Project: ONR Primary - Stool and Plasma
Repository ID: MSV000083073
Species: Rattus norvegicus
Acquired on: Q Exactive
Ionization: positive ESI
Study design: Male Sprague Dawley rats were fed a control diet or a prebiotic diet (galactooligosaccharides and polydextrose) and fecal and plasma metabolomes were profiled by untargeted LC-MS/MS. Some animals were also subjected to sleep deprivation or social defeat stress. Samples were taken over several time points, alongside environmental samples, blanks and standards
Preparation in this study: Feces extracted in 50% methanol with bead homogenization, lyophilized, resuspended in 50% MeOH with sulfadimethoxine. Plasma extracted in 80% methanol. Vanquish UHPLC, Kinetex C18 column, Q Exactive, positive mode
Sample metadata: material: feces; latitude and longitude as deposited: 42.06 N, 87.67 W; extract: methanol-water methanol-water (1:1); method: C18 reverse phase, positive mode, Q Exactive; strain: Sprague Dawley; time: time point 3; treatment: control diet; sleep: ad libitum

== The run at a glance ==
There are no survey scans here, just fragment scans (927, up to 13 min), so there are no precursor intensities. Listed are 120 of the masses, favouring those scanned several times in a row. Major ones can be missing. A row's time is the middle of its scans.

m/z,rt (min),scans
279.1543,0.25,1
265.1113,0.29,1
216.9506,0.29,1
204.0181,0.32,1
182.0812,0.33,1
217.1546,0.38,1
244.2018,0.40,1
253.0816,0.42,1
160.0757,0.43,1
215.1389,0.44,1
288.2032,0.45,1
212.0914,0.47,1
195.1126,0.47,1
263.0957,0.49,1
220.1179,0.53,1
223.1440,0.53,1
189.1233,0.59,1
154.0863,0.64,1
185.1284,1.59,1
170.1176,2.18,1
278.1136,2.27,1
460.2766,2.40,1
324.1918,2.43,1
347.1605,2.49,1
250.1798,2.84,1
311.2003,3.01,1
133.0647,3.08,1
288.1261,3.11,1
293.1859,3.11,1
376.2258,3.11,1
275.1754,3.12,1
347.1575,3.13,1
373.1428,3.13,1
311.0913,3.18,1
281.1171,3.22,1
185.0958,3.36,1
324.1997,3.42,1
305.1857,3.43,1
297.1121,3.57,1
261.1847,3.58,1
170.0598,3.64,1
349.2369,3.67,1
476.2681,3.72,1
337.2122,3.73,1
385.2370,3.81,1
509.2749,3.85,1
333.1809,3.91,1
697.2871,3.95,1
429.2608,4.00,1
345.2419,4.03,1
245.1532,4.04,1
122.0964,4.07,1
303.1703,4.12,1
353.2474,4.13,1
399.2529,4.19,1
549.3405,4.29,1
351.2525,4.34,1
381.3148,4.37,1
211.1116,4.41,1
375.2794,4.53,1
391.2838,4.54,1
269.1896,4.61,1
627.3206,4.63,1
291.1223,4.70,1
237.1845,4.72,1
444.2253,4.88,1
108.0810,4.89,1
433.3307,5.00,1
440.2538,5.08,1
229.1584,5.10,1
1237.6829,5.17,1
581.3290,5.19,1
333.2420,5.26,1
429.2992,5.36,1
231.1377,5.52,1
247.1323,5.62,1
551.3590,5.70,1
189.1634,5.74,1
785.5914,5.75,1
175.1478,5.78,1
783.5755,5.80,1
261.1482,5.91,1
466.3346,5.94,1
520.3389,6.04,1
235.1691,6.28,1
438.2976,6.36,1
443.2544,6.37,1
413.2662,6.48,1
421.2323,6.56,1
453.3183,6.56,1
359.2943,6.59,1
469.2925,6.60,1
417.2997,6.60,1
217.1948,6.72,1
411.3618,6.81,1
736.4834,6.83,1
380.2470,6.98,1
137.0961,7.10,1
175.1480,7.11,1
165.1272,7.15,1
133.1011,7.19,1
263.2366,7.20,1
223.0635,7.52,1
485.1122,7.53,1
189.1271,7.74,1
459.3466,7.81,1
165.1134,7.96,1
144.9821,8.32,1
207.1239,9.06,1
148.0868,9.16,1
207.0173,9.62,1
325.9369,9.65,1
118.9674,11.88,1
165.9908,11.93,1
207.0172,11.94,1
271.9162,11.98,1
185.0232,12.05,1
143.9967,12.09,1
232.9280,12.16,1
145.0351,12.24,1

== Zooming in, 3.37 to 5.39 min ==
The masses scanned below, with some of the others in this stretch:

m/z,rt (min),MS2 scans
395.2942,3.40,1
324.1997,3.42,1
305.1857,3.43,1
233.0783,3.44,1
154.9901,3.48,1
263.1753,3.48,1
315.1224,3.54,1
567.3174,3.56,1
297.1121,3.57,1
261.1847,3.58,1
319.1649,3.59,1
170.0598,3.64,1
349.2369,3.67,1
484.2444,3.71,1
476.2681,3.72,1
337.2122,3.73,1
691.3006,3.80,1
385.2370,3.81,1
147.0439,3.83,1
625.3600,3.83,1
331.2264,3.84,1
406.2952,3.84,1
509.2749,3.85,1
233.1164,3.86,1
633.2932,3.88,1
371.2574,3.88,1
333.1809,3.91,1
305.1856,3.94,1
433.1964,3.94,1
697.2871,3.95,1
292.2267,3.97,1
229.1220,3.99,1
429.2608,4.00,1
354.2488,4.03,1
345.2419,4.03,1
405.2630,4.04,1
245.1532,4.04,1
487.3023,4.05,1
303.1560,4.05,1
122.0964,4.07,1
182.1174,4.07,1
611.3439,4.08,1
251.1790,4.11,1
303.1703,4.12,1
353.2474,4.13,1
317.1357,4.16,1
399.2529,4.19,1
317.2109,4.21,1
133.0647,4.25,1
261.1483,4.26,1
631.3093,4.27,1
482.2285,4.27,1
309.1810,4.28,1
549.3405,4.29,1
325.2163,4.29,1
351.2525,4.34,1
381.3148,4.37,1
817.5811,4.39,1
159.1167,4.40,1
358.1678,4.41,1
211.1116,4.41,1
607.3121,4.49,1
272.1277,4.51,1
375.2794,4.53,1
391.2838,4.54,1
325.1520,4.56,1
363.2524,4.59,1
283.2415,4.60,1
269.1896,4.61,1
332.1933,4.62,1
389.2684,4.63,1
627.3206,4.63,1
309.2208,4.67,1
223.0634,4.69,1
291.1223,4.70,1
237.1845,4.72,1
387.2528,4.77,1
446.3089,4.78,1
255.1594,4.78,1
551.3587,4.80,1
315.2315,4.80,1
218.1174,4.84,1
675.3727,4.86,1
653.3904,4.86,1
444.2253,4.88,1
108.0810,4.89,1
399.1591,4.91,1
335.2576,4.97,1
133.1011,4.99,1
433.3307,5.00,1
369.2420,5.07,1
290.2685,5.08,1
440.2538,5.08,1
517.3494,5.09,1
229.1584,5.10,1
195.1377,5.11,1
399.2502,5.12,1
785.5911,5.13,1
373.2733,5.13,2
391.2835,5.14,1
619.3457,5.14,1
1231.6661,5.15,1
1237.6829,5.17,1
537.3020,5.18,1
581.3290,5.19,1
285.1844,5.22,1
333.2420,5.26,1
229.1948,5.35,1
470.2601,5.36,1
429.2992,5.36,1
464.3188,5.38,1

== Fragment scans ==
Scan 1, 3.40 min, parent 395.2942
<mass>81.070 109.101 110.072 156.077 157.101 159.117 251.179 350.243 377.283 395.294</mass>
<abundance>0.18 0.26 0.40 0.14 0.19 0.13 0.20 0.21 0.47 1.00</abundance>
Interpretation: Composition C27H39O2+; not identified further. Class: Steroids and steroid derivatives.
Peak formulas, by exact mass: 81.070: C6H9+; 109.101: C8H13+; 157.101: C12H13+; 159.117: C12H15+; 251.179: C19H23+; 395.294: C27H39O2+ (precursor)

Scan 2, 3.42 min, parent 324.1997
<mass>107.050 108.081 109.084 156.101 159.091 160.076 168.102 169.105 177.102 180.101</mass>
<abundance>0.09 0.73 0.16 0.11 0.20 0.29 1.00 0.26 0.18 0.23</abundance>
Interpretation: Fragments with one fitting formula: 108.081 C7H10N+, 107.050 C7H7O+. Tentative formulas, best first: C18H30NO2S+, score 0.43.

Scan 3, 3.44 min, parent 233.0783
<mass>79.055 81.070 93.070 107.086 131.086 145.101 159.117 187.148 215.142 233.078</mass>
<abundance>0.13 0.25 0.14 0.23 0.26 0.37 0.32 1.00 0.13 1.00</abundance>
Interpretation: C11H14NaO4+; most likely C11H14O4 as [M+Na]+. No structure assigned.

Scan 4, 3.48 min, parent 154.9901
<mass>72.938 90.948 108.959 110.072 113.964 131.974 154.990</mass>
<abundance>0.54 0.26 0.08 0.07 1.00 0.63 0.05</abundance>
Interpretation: Likely inorganic or metal-containing ion.

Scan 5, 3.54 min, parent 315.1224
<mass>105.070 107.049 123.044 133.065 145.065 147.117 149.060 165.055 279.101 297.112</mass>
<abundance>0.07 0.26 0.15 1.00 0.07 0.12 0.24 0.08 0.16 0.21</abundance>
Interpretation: C18H19O5+; most likely C18H18O5 as [M+H]+. No structure assigned. Class: Furanoid lignans.
Peak formulas, by exact mass: 105.070: C8H9+; 107.049: C7H7O+; 123.044: C7H7O2+; 133.065: C9H9O+; 145.065: C10H9O+; 147.117: C11H15+; 149.060: C9H9O2+; 165.055: C9H9O3+; 297.112: C18H17O4+
Ranked candidates for C18H18O5 [M+H]+: 5-Hydroxyenterolactone, O=C1OCC(Cc2cccc(O)c2)C1Cc1cc(O)cc(O)c1 (0.26); 4'-Hydroxyenterolactone, O=C1OCC(Cc2ccc(O)c(O)c2)C1Cc1cccc(O)c1 (0.10); 4-Hydroxyenterolactone, O=C1OCC(Cc2cccc(O)c2)C1Cc1ccc(O)c(O)c1 (0.08); 6'-Hydroxyenterolactone, O=C1OCC(Cc2cc(O)ccc2O)C1Cc1cccc(O)c1 (0.04); 6-Hydroxyenterolactone, O=C1OCC(Cc2cccc(O)c2)C1Cc1cc(O)ccc1O (0.04); none of these (0.48)

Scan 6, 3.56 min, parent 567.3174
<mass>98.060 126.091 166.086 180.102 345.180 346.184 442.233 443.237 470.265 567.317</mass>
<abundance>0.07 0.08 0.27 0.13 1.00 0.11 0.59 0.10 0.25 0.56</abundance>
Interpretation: Fragments with one fitting formula: 126.091 C7H12NO+, 98.060 C5H8NO+.

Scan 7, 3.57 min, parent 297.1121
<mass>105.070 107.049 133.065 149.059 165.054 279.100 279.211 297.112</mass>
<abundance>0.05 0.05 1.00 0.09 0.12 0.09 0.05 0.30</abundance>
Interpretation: Elutes with scan 5, and the two masses fit one molecule, C18H18O5, as [M+H]+ there and [M+H-H2O]+ here. The ion is then C18H17O4+.
Peak formulas, by exact mass: 105.070: C8H9+; 107.049: C7H7O+; 133.065: C9H9O+; 149.059: C9H9O2+; 165.054: C9H9O3+; 297.112: C18H17O4+ (precursor)
Ranked candidates for C18H18O5 [M+H-H2O]+: 4-Hydroxyenterolactone, O=C1OCC(Cc2cccc(O)c2)C1Cc1ccc(O)c(O)c1 (0.24); 5-Hydroxyenterolactone, O=C1OCC(Cc2cccc(O)c2)C1Cc1cc(O)cc(O)c1 (0.20); 6-Hydroxyenterolactone, O=C1OCC(Cc2cccc(O)c2)C1Cc1cc(O)ccc1O (0.09); 2-Hydroxyenterolactone, O=C1OCC(Cc2cccc(O)c2)C1Cc1cccc(O)c1O (0.04); none of these (0.43)

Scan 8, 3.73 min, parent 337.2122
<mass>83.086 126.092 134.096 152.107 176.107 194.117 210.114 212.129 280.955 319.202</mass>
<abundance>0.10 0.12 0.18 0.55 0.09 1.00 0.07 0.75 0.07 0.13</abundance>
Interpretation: Best ion formula, uncertain: C21H30NaO2+. This ion alone may not settle the call. Some main peaks are unassigned, so the spectrum may be mixed.

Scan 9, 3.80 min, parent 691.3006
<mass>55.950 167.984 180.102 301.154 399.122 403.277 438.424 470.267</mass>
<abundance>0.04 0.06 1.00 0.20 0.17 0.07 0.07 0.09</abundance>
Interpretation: Tentative formulas, best first: C33H47N4O10S+, score 0.09.

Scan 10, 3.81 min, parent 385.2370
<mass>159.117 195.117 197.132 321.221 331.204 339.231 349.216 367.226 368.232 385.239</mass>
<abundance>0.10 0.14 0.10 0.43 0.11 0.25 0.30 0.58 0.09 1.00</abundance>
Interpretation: Composition C24H33O4+; not identified further. Class: Steroids and steroid derivatives.
Peak formulas, by exact mass: 159.117: C12H15+; 195.117: C15H15+; 197.132: C15H17+; 321.221: C23H29O+; 349.216: C24H29O2+; 385.239: C24H33O4+ (precursor)
Ranked candidates for C24H34O5 [M+H-H2O]+: Dehydrocholic acid, CC(CCC(=O)O)C1CCC2C3C(=O)CC4CC(=O)CCC4(C)C3CC(=O)C12C (0.20); 3,12,15-Trioxo-5beta-cholan-24-oic Acid, CC(CCC(=O)O)C1CC(=O)C2C3CCC4CC(=O)CCC4(C)C3CC(=O)C12C (0.07); none of these (0.73)

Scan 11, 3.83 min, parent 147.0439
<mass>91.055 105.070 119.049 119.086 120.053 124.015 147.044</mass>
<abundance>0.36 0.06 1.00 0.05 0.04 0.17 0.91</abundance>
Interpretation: Composition C9H7O2+; not identified further.
Peak formulas, by exact mass: 91.055: C7H7+; 119.049: C8H7O+; 147.044: C9H7O2+ (precursor)

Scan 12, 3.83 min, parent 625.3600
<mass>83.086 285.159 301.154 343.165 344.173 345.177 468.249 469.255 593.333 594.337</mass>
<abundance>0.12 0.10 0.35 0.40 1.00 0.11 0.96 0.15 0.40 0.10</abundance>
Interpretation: C34H49N4O7+; most likely C34H48N4O7 as [M+H]+. No structure assigned. Class: Tetrapyrroles and derivatives.
Peak formulas, by exact mass: 83.086: C6H11+; 285.159: C17H21N2O2+; 301.154: C17H21N2O3+; 343.165: C19H23N2O4+; 344.173: C19H24N2O4+•; 468.249: C26H34N3O5+; 593.333: C33H45N4O6+

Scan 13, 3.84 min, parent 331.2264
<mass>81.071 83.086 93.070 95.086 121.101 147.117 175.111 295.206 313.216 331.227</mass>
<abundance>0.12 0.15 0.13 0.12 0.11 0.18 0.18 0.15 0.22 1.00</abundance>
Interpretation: C21H31O3+; most likely C21H30O3 as [M+H]+. No structure assigned.
Peak formulas, by exact mass: 81.071: C6H9+; 83.086: C6H11+; 93.070: C7H9+; 95.086: C7H11+; 121.101: C9H13+; 147.117: C11H15+; 175.111: C12H15O+; 295.206: C21H27O+; 313.216: C21H29O2+; 331.227: C21H31O3+ (precursor)
Ranked candidates: Bezisterim, C#CC1(O)CCC2C3C(O)C=C4CC(O)CCC4(C)C3CCC21C as [M+H]+ (0.41); 4beta,5beta-Epoxypregnane-3,20-dione, CC(=O)C1CCC2C3CCC45OC4C(=O)CCC5(C)C3CCC12C as [M+H]+ (0.06); Alfadolone, CC12CC(=O)C3C(CCC4CC(O)CCC43C)C1CCC2C(=O)CO as [M+H-H2O]+ (0.06); CC(=O)C1(O)CCC2C3CCC4CC(O)CCC4(C)C3C(=O)CC21C as [M+H-H2O]+ (0.06); none of these (0.41)

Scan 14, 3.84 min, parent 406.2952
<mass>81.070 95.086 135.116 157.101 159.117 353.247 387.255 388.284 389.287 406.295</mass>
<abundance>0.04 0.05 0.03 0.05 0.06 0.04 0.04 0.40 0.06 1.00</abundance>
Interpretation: Composition C24H40NO4+; not identified further. Class: Steroids and steroid derivatives.
Peak formulas, by exact mass: 81.070: C6H9+; 95.086: C7H11+; 135.116: C10H15+; 157.101: C12H13+; 159.117: C12H15+; 353.247: C24H33O2+; 388.284: C24H38NO3+; 406.295: C24H40NO4+ (precursor)

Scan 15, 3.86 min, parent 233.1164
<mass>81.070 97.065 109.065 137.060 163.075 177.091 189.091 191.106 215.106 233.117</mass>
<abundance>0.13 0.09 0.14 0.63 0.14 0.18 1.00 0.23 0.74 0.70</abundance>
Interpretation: Composition C14H17O3+; not identified further.
Peak formulas, by exact mass: 81.070: C6H9+; 97.065: C6H9O+; 109.065: C7H9O+; 137.060: C8H9O2+; 163.075: C10H11O2+; 177.091: C11H13O2+; 189.091: C12H13O2+; 191.106: C12H15O2+; 215.106: C14H15O2+; 233.117: C14H17O3+ (precursor)

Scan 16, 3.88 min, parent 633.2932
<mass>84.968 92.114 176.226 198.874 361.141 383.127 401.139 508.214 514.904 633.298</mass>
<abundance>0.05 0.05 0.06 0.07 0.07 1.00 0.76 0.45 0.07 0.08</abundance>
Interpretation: Tentative formulas, best first: C37H42N2NaO6+, score 0.16.

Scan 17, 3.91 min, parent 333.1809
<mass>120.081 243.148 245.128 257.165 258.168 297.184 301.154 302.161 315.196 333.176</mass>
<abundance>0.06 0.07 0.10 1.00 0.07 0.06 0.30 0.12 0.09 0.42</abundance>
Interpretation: C18H25N2O4+; most likely C18H24N2O4 as [M+H]+. No structure assigned.
Peak formulas, by exact mass: 120.081: C8H10N+; 245.128: C14H17N2O2+; 257.165: C16H21N2O+

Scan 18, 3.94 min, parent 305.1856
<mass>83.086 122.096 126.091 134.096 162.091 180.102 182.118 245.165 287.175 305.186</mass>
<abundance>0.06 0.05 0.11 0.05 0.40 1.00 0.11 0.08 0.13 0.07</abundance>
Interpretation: Best ion formula, uncertain: C17H25N2O3+. This ion alone may not settle the call.
Peak formulas, by exact mass: 83.086: C6H11+; 122.096: C8H12N+; 126.091: C7H12NO+; 134.096: C9H12N+; 162.091: C10H12NO+; 180.102: C10H14NO2+; 182.118: C10H16NO2+; 245.165: C15H21N2O+; 287.175: C17H23N2O2+; 305.186: C17H25N2O3+ (precursor)

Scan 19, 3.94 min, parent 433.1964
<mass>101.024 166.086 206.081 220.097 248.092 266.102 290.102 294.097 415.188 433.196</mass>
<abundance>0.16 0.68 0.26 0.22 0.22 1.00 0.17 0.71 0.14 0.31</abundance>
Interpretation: Composition C22H29N2O7+; not identified further.
Peak formulas, by exact mass: 101.024: C4H5O3+; 166.086: C9H12NO2+; 206.081: C11H12NO3+; 220.097: C12H14NO3+; 248.092: C13H14NO4+; 266.102: C13H16NO5+; 290.102: C15H16NO5+; 294.097: C14H16NO6+; 415.188: C22H27N2O6+; 433.196: C22H29N2O7+ (precursor)

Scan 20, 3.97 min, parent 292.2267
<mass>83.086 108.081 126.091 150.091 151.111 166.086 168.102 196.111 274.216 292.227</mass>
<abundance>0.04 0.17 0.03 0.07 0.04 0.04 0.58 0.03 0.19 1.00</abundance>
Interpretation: Composition C18H30NO2+; not identified further.
Peak formulas, by exact mass: 83.086: C6H11+; 108.081: C7H10N+; 126.091: C7H12NO+; 150.091: C9H12NO+; 151.111: C10H15O+; 166.086: C9H12NO2+; 168.102: C9H14NO2+; 274.216: C18H28NO+; 292.227: C18H30NO2+ (precursor)

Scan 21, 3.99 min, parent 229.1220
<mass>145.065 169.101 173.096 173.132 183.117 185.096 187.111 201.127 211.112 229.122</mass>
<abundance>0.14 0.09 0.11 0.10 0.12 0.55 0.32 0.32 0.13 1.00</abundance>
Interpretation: Composition C15H17O2+; not identified further.
Peak formulas, by exact mass: 145.065: C10H9O+; 169.101: C13H13+; 173.096: C12H13O+; 173.132: C13H17+; 183.117: C14H15+; 185.096: C13H13O+; 187.111: C13H15O+; 201.127: C14H17O+; 211.112: C15H15O+; 229.122: C15H17O2+ (precursor)

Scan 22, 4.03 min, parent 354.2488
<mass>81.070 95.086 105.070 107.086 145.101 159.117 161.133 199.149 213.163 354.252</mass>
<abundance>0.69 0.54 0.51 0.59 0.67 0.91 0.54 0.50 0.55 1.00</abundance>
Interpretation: Tentative formulas, best first: C16H36NO7+, score 0.66. Under C16H36NO7+: fragments: 161.133 C12H17+, 159.117 C12H15+, 145.101 C11H13+, 107.086 C8H11+, 105.070 C8H9+, 95.086 C7H11+, 81.070 C6H9+.

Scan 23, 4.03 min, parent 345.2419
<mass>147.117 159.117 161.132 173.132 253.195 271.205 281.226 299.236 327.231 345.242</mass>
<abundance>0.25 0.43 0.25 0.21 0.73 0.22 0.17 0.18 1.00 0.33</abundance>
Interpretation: Composition C22H33O3+; not identified further.
Peak formulas, by exact mass: 147.117: C11H15+; 159.117: C12H15+; 161.132: C12H17+; 173.132: C13H17+; 253.195: C19H25+; 271.205: C19H27O+; 281.226: C21H29+; 299.236: C21H31O+; 327.231: C22H31O2+; 345.242: C22H33O3+ (precursor)
Ranked candidates: Dinorhyocholic acid, CC(C(=O)O)C1CCC2C3C(O)C(O)C4CC(O)CCC4(C)C3CCC12C as [M+H-2H2O]+ (0.17); CC1C(=O)OC2CC3C4CCC5CC6OC6CC5(C)C4CCC3(C)C21 as [M+H]+ (0.09); CC1C(=O)OC2CC3C4CCC5CC(O)C(O)CC5(C)C4CCC3(C)C21 as [M+H-H2O]+ (0.07); CC(C(=O)O)C1CCC2C3CC(=O)C45CC4CCC5(C)C3CCC12C as [M+H]+ (0.04); CC1C(=O)OC2CC3C4CCC5CC(=O)CCC5(C)C4CCC3(C)C21 as [M+H]+ (0.04); none of these (0.59)

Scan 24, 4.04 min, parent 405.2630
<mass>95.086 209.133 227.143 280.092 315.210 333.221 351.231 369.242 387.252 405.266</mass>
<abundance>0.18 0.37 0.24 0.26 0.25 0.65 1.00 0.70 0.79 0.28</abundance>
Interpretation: C24H37O5+; most likely C24H36O5 as [M+H]+. No structure assigned. Class: Steroids and steroid derivatives.
Peak formulas, by exact mass: 95.086: C7H11+; 209.133: C16H17+; 227.143: C16H19O+; 315.210: C24H27+; 333.221: C24H29O+; 351.231: C24H31O2+; 369.242: C24H33O3+; 387.252: C24H35O4+; 405.266: C24H37O5+ (precursor)
Ranked candidates for C24H36O5 [M+H]+: 12alpha-hydroxy-3,7-diketocholanic acid, CC(CCC(=O)O)C1CCC2C3C(=O)CC4CC(=O)CCC4(C)C3CC(O)C12C (0.15); 3alpha,12alpha-Dihydroxy-6-oxo-5beta-chol-7-en-24-oic Acid, CC(CCC(=O)O)C1CCC2C3=CC(=O)C4CC(O)CCC4(C)C3CC(O)C21C (0.09); 6,7-diketolithocholic acid, CC(CCC(=O)O)C1CCC2C3C(=O)C(=O)C4CC(O)CCC4(C)C3CCC12C (0.04); 3alpha-Hydroxy-1,7-dioxo-5beta-cholan-24-oic Acid, CC(CCC(=O)O)C1CCC2C3C(=O)CC4CC(O)CC(=O)C4(C)C3CCC12C (0.04); 2beta,3beta-Dihydroxy-6-oxo-5alpha-chol-7-en-24-oic acid, CC(CCC(=O)O)C1CCC2C3=CC(=O)C4CC(O)C(O)CC4(C)C3CCC21C (0.03); none of these (0.65)

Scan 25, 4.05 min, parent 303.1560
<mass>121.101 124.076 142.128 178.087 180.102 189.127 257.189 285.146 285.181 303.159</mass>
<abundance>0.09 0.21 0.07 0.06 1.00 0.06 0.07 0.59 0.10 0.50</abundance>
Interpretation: Best formula C14H18N6O2 as [M+H]+; not identified further.
Peak formulas, by exact mass: 121.101: C9H13+; 124.076: C7H10NO+; 178.087: C10H12NO2+; 180.102: C10H14NO2+; 285.146: C14H17N6O+; 303.159: C14H19N6O2+ (precursor)

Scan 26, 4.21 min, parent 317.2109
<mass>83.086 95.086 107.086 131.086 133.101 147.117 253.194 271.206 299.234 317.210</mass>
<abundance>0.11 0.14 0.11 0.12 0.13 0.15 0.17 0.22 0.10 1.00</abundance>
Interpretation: C20H29O3+; most likely C20H28O3 as [M+H]+. No structure assigned.
Peak formulas, by exact mass: 83.086: C6H11+; 95.086: C7H11+; 107.086: C8H11+; 131.086: C10H11+; 133.101: C10H13+; 147.117: C11H15+; 271.206: C19H27O+; 317.210: C20H29O3+ (precursor)
Ranked candidates for C20H28O3 [M+H]+: 12-hydroxy-kaura-9(11),16-dien-18-oic acid, C=C1CC23CCC4C(C)(C(=O)O)CCCC4(C)C2=CC(O)C1C3 (0.09); C=C1C(=O)C23CCC1CC2C1(C)CCCC(C)(C(=O)O)C1CC3 (0.06); C=C1C(=O)C23CCC4C(C)(C(=O)O)CCCC4(C)C2CCC1C3 (0.03); none of these (0.82)

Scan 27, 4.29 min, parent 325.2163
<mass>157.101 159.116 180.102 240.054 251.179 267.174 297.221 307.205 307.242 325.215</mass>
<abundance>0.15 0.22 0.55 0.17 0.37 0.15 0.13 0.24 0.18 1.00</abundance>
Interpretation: Composition C22H29O2+; not identified further.
Peak formulas, by exact mass: 157.101: C12H13+; 159.116: C12H15+; 267.174: C19H23O+; 297.221: C21H29O+; 307.205: C22H27O+; 325.215: C22H29O2+ (precursor)

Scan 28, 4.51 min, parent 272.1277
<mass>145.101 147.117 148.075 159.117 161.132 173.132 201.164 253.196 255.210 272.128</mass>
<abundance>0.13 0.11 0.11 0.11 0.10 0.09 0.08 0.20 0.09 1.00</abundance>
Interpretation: C16H18NO3+; most likely C16H17NO3 as [M+H]+. No structure assigned.
Peak formulas, by exact mass: 145.101: C11H13+; 147.117: C11H15+; 148.075: C9H10NO+; 159.117: C12H15+; 173.132: C13H17+; 272.128: C16H18NO3+ (precursor)

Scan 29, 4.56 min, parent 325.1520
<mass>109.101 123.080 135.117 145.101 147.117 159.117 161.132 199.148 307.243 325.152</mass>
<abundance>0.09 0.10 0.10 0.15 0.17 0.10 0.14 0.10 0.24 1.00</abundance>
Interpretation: C17H22N2NaO3+; most likely C17H22N2O3 as [M+Na]+. No structure assigned. This ion alone may not settle the call.
Peak formulas, by exact mass: 109.101: C8H13+; 123.080: C8H11O+; 135.117: C10H15+; 145.101: C11H13+; 147.117: C11H15+; 159.117: C12H15+; 161.132: C12H17+; 199.148: C15H19+; 325.152: C17H22N2NaO3+ (precursor)

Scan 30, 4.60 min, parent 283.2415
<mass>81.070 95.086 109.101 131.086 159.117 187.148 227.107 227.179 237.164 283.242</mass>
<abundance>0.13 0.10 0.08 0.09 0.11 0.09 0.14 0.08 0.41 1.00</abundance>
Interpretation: Best ion formula, uncertain: C21H31+.
Peak formulas, by exact mass: 81.070: C6H9+; 95.086: C7H11+; 109.101: C8H13+; 131.086: C10H11+; 159.117: C12H15+; 187.148: C14H19+; 283.242: C21H31+ (precursor)

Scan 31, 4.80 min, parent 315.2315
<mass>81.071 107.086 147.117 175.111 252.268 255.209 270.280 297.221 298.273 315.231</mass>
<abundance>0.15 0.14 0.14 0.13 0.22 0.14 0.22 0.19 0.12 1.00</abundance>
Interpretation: Composition C21H31O2+; not identified further. Class: Steroids and steroid derivatives.
Peak formulas, by exact mass: 81.071: C6H9+; 107.086: C8H11+; 147.117: C11H15+; 175.111: C12H15O+; 297.221: C21H29O+; 315.231: C21H31O2+ (precursor)
Ranked candidates: Alfaxalone, CC(=O)C1CCC2C3CCC4CC(O)CCC4(C)C3C(=O)CC12C as [M+H-H2O]+ (0.28); 16-Dehydropregnenolone, CC(=O)C1=CCC2C3CC=C4CC(O)CCC4(C)C3CCC12C as [M+H]+ (0.09); 17alpha-hydroxypregnenolone, CC(=O)C1(O)CCC2C3CC=C4CC(O)CCC4(C)C3CCC21C as [M+H-H2O]+ (0.09); CC(=O)C1=CCC2C3CCC4CCCCC4(C)C3C(=O)CC12C as [M+H]+ (0.08); none of these (0.46)

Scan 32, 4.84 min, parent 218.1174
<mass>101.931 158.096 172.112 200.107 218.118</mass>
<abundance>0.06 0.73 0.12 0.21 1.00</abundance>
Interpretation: C13H16NO2+; most likely C13H15NO2 as [M+H]+. No structure assigned.
Peak formulas, by exact mass: 158.096: C11H12N+; 172.112: C12H14N+; 200.107: C13H14NO+; 218.118: C13H16NO2+ (precursor)
Ranked candidates for C13H15NO2 [M+H]+: 3-(2,3-dimethylindol-1-yl)propanoic acid, Cc1c(C)n(CCC(=O)O)c2ccccc12 (0.25); none of these (0.75)

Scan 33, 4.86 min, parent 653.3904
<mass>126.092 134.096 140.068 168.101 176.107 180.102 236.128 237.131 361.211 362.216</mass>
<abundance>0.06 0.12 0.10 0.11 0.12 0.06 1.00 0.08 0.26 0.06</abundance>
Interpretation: Fragments with one fitting formula: 134.096 C9H12N+, 126.092 C7H12NO+.

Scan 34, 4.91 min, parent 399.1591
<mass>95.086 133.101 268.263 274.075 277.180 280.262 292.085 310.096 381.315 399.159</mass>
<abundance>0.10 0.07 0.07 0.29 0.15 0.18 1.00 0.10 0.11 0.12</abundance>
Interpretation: Fragments with one fitting formula: 133.101 C10H13+, 95.086 C7H11+.

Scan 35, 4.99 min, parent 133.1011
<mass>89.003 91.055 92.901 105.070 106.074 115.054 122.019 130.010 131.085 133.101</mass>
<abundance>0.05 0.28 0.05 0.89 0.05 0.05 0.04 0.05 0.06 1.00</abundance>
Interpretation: C10H13+; most likely C10H14O as [M+H-H2O]+. No structure assigned. This scan alone may not settle the call.
Peak formulas, by exact mass: 91.055: C7H7+; 105.070: C8H9+; 133.101: C10H13+ (precursor)

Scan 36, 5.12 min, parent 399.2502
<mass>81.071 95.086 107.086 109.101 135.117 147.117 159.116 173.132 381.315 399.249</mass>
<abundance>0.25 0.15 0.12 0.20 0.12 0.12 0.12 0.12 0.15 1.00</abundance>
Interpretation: Best ion formula, uncertain: C23H36NaO4+. This ion alone may not settle the call.
Peak formulas, by exact mass: 81.071: C6H9+; 95.086: C7H11+; 107.086: C8H11+; 109.101: C8H13+; 135.117: C10H15+; 147.117: C11H15+; 159.116: C12H15+; 173.132: C13H17+; 399.249: C23H36NaO4+ (precursor)

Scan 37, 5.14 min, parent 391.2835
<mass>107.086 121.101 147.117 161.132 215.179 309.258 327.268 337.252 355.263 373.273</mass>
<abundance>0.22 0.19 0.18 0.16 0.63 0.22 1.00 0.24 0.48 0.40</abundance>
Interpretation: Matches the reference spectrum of 12-Ketolithocholic acid. Formula C24H38O4, ion [M+H]+, structure OC1CCC2(C)C(CCC3C2CC(=O)C2(C)C(C(C)CCC(=O)O)CCC32)C1. Class: Lipids and lipid-like molecules > Steroids and steroid derivatives.
Peak formulas, by exact mass: 107.086: C8H11+; 121.101: C9H13+; 147.117: C11H15+; 161.132: C12H17+; 215.179: C16H23+; 309.258: C23H33+; 327.268: C23H35O+; 337.252: C24H33O+; 355.263: C24H35O2+

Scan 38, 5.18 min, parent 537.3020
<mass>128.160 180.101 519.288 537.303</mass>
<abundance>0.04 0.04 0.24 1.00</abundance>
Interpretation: Best ion formula, uncertain: C27H46NaO9+. This scan alone may not settle the call.

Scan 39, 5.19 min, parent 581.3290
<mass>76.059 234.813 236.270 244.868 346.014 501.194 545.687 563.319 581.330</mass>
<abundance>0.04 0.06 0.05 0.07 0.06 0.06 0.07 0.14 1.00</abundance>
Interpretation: Composition C29H50NaO10+; not identified further. This ion alone may not settle the call.

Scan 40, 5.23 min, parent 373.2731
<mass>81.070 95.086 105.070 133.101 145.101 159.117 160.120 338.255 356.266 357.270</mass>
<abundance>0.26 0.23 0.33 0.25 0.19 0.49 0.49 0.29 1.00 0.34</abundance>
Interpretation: Elutes with scan 37, and together they fit one molecule, C24H38O4, as [M+H]+ there and [M+H-H2O]+ here. That would make the ion C24H37O3+.

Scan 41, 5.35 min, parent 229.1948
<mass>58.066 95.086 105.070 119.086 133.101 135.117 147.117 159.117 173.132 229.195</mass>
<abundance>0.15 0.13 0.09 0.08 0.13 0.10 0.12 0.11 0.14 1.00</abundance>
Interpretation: Composition C17H25+; not identified further.
Peak formulas, by exact mass: 95.086: C7H11+; 105.070: C8H9+; 119.086: C9H11+; 133.101: C10H13+; 135.117: C10H15+; 147.117: C11H15+; 159.117: C12H15+; 173.132: C13H17+; 229.195: C17H25+ (precursor)

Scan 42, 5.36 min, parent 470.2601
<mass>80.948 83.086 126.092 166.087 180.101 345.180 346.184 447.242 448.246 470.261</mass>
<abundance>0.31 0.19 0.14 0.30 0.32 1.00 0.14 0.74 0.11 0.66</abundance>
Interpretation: Fragments with one fitting formula: 166.087 C9H12NO2+, 126.092 C7H12NO+.

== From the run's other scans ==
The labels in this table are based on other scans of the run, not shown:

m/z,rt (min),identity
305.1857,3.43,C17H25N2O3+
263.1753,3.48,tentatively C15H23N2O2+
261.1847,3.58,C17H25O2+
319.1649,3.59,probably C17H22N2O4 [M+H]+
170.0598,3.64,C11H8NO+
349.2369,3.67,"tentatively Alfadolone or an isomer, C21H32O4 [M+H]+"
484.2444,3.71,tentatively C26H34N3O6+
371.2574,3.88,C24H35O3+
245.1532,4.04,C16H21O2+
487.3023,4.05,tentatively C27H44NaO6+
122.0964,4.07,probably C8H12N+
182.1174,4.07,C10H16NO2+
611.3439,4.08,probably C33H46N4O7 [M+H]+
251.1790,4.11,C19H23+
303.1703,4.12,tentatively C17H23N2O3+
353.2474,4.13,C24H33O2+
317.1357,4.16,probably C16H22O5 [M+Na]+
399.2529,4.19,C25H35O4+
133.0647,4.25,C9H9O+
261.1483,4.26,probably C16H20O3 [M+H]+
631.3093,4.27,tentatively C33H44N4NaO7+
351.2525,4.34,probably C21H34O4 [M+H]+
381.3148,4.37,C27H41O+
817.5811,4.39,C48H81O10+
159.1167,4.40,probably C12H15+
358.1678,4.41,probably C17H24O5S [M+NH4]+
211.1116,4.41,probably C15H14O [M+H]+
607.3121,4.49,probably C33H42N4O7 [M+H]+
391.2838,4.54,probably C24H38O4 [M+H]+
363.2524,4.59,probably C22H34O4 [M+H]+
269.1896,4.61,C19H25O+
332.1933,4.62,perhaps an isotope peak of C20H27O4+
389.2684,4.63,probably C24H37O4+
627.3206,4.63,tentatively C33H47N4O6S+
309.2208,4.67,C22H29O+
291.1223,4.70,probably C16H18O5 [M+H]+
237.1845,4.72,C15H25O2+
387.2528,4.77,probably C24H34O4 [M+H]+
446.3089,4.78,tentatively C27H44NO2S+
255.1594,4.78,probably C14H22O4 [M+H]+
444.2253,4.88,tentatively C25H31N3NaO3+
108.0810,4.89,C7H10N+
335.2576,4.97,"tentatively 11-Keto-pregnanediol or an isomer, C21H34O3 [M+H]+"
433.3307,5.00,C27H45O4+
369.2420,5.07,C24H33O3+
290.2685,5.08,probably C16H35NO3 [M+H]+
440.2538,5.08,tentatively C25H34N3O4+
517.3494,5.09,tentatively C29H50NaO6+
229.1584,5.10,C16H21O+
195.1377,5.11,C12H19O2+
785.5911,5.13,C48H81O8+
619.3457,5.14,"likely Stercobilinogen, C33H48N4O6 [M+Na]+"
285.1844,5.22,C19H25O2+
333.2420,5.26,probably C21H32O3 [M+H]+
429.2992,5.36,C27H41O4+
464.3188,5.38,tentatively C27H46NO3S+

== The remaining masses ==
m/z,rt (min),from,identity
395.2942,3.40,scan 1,C27H39O2+
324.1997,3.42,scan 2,unassigned
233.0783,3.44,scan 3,probably C11H14O4 [M+Na]+
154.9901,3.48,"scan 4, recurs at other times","probably an inorganic or metal-containing ion (perhaps background, or a peak's tail)"
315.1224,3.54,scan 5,probably C18H18O5 [M+H]+
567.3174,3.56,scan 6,unassigned
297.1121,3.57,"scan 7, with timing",probably [M+H-H2O]+ of the molecule that gives 315.1224 (C18H18O5)
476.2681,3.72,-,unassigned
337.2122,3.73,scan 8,tentatively C21H30NaO2+ (the spectrum may be mixed)
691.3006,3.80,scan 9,unassigned
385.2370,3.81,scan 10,C24H33O4+
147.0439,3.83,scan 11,C9H7O2+
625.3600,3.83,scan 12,probably C34H48N4O7 [M+H]+
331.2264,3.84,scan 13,probably C21H30O3 [M+H]+
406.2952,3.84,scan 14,C24H40NO4+
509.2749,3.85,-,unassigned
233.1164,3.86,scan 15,C14H17O3+
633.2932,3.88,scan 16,unassigned
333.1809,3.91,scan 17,probably C18H24N2O4 [M+H]+
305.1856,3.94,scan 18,tentatively C17H25N2O3+
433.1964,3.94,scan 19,C22H29N2O7+
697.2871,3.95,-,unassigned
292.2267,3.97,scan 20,C18H30NO2+
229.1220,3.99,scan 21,C15H17O2+
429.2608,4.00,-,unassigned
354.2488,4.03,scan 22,unassigned
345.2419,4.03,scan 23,C22H33O3+
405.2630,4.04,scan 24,probably C24H36O5 [M+H]+
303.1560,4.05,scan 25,probably C14H18N6O2 [M+H]+
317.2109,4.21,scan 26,probably C20H28O3 [M+H]+
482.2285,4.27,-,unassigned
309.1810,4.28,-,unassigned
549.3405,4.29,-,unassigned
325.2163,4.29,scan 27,C22H29O2+
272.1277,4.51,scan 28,probably C16H17NO3 [M+H]+
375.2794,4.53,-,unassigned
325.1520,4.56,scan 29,probably C17H22N2O3 [M+Na]+
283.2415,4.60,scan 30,tentatively C21H31+
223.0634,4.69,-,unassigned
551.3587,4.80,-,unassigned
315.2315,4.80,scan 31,C21H31O2+
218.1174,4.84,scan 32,probably C13H15NO2 [M+H]+
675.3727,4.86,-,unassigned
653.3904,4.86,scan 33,unassigned
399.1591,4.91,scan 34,unassigned
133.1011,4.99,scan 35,probably C10H14O [M+H-H2O]+
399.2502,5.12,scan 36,tentatively C23H36NaO4+
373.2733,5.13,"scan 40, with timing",probably [M+H-H2O]+ of the molecule that gives 391.2835 (putatively 12-Ketolithocholic acid)
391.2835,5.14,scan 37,"putatively 12-Ketolithocholic acid, C24H38O4 [M+H]+"
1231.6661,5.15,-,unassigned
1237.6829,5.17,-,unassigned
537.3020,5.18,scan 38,tentatively C27H46NaO9+
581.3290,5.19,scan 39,probably C29H50NaO10+
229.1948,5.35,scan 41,C17H25+
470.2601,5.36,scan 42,unassigned

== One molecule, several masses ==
- At 3.54 min, 2 masses probably come from one molecule, C18H18O5: 315.1224 [M+H]+ and 297.1121 [M+H-H2O]+.
- At 5.14 min, 2 masses probably come from one molecule, putatively 12-Ketolithocholic acid (C24H38O4): 391.2835 [M+H]+ and 373.2733 [M+H-H2O]+.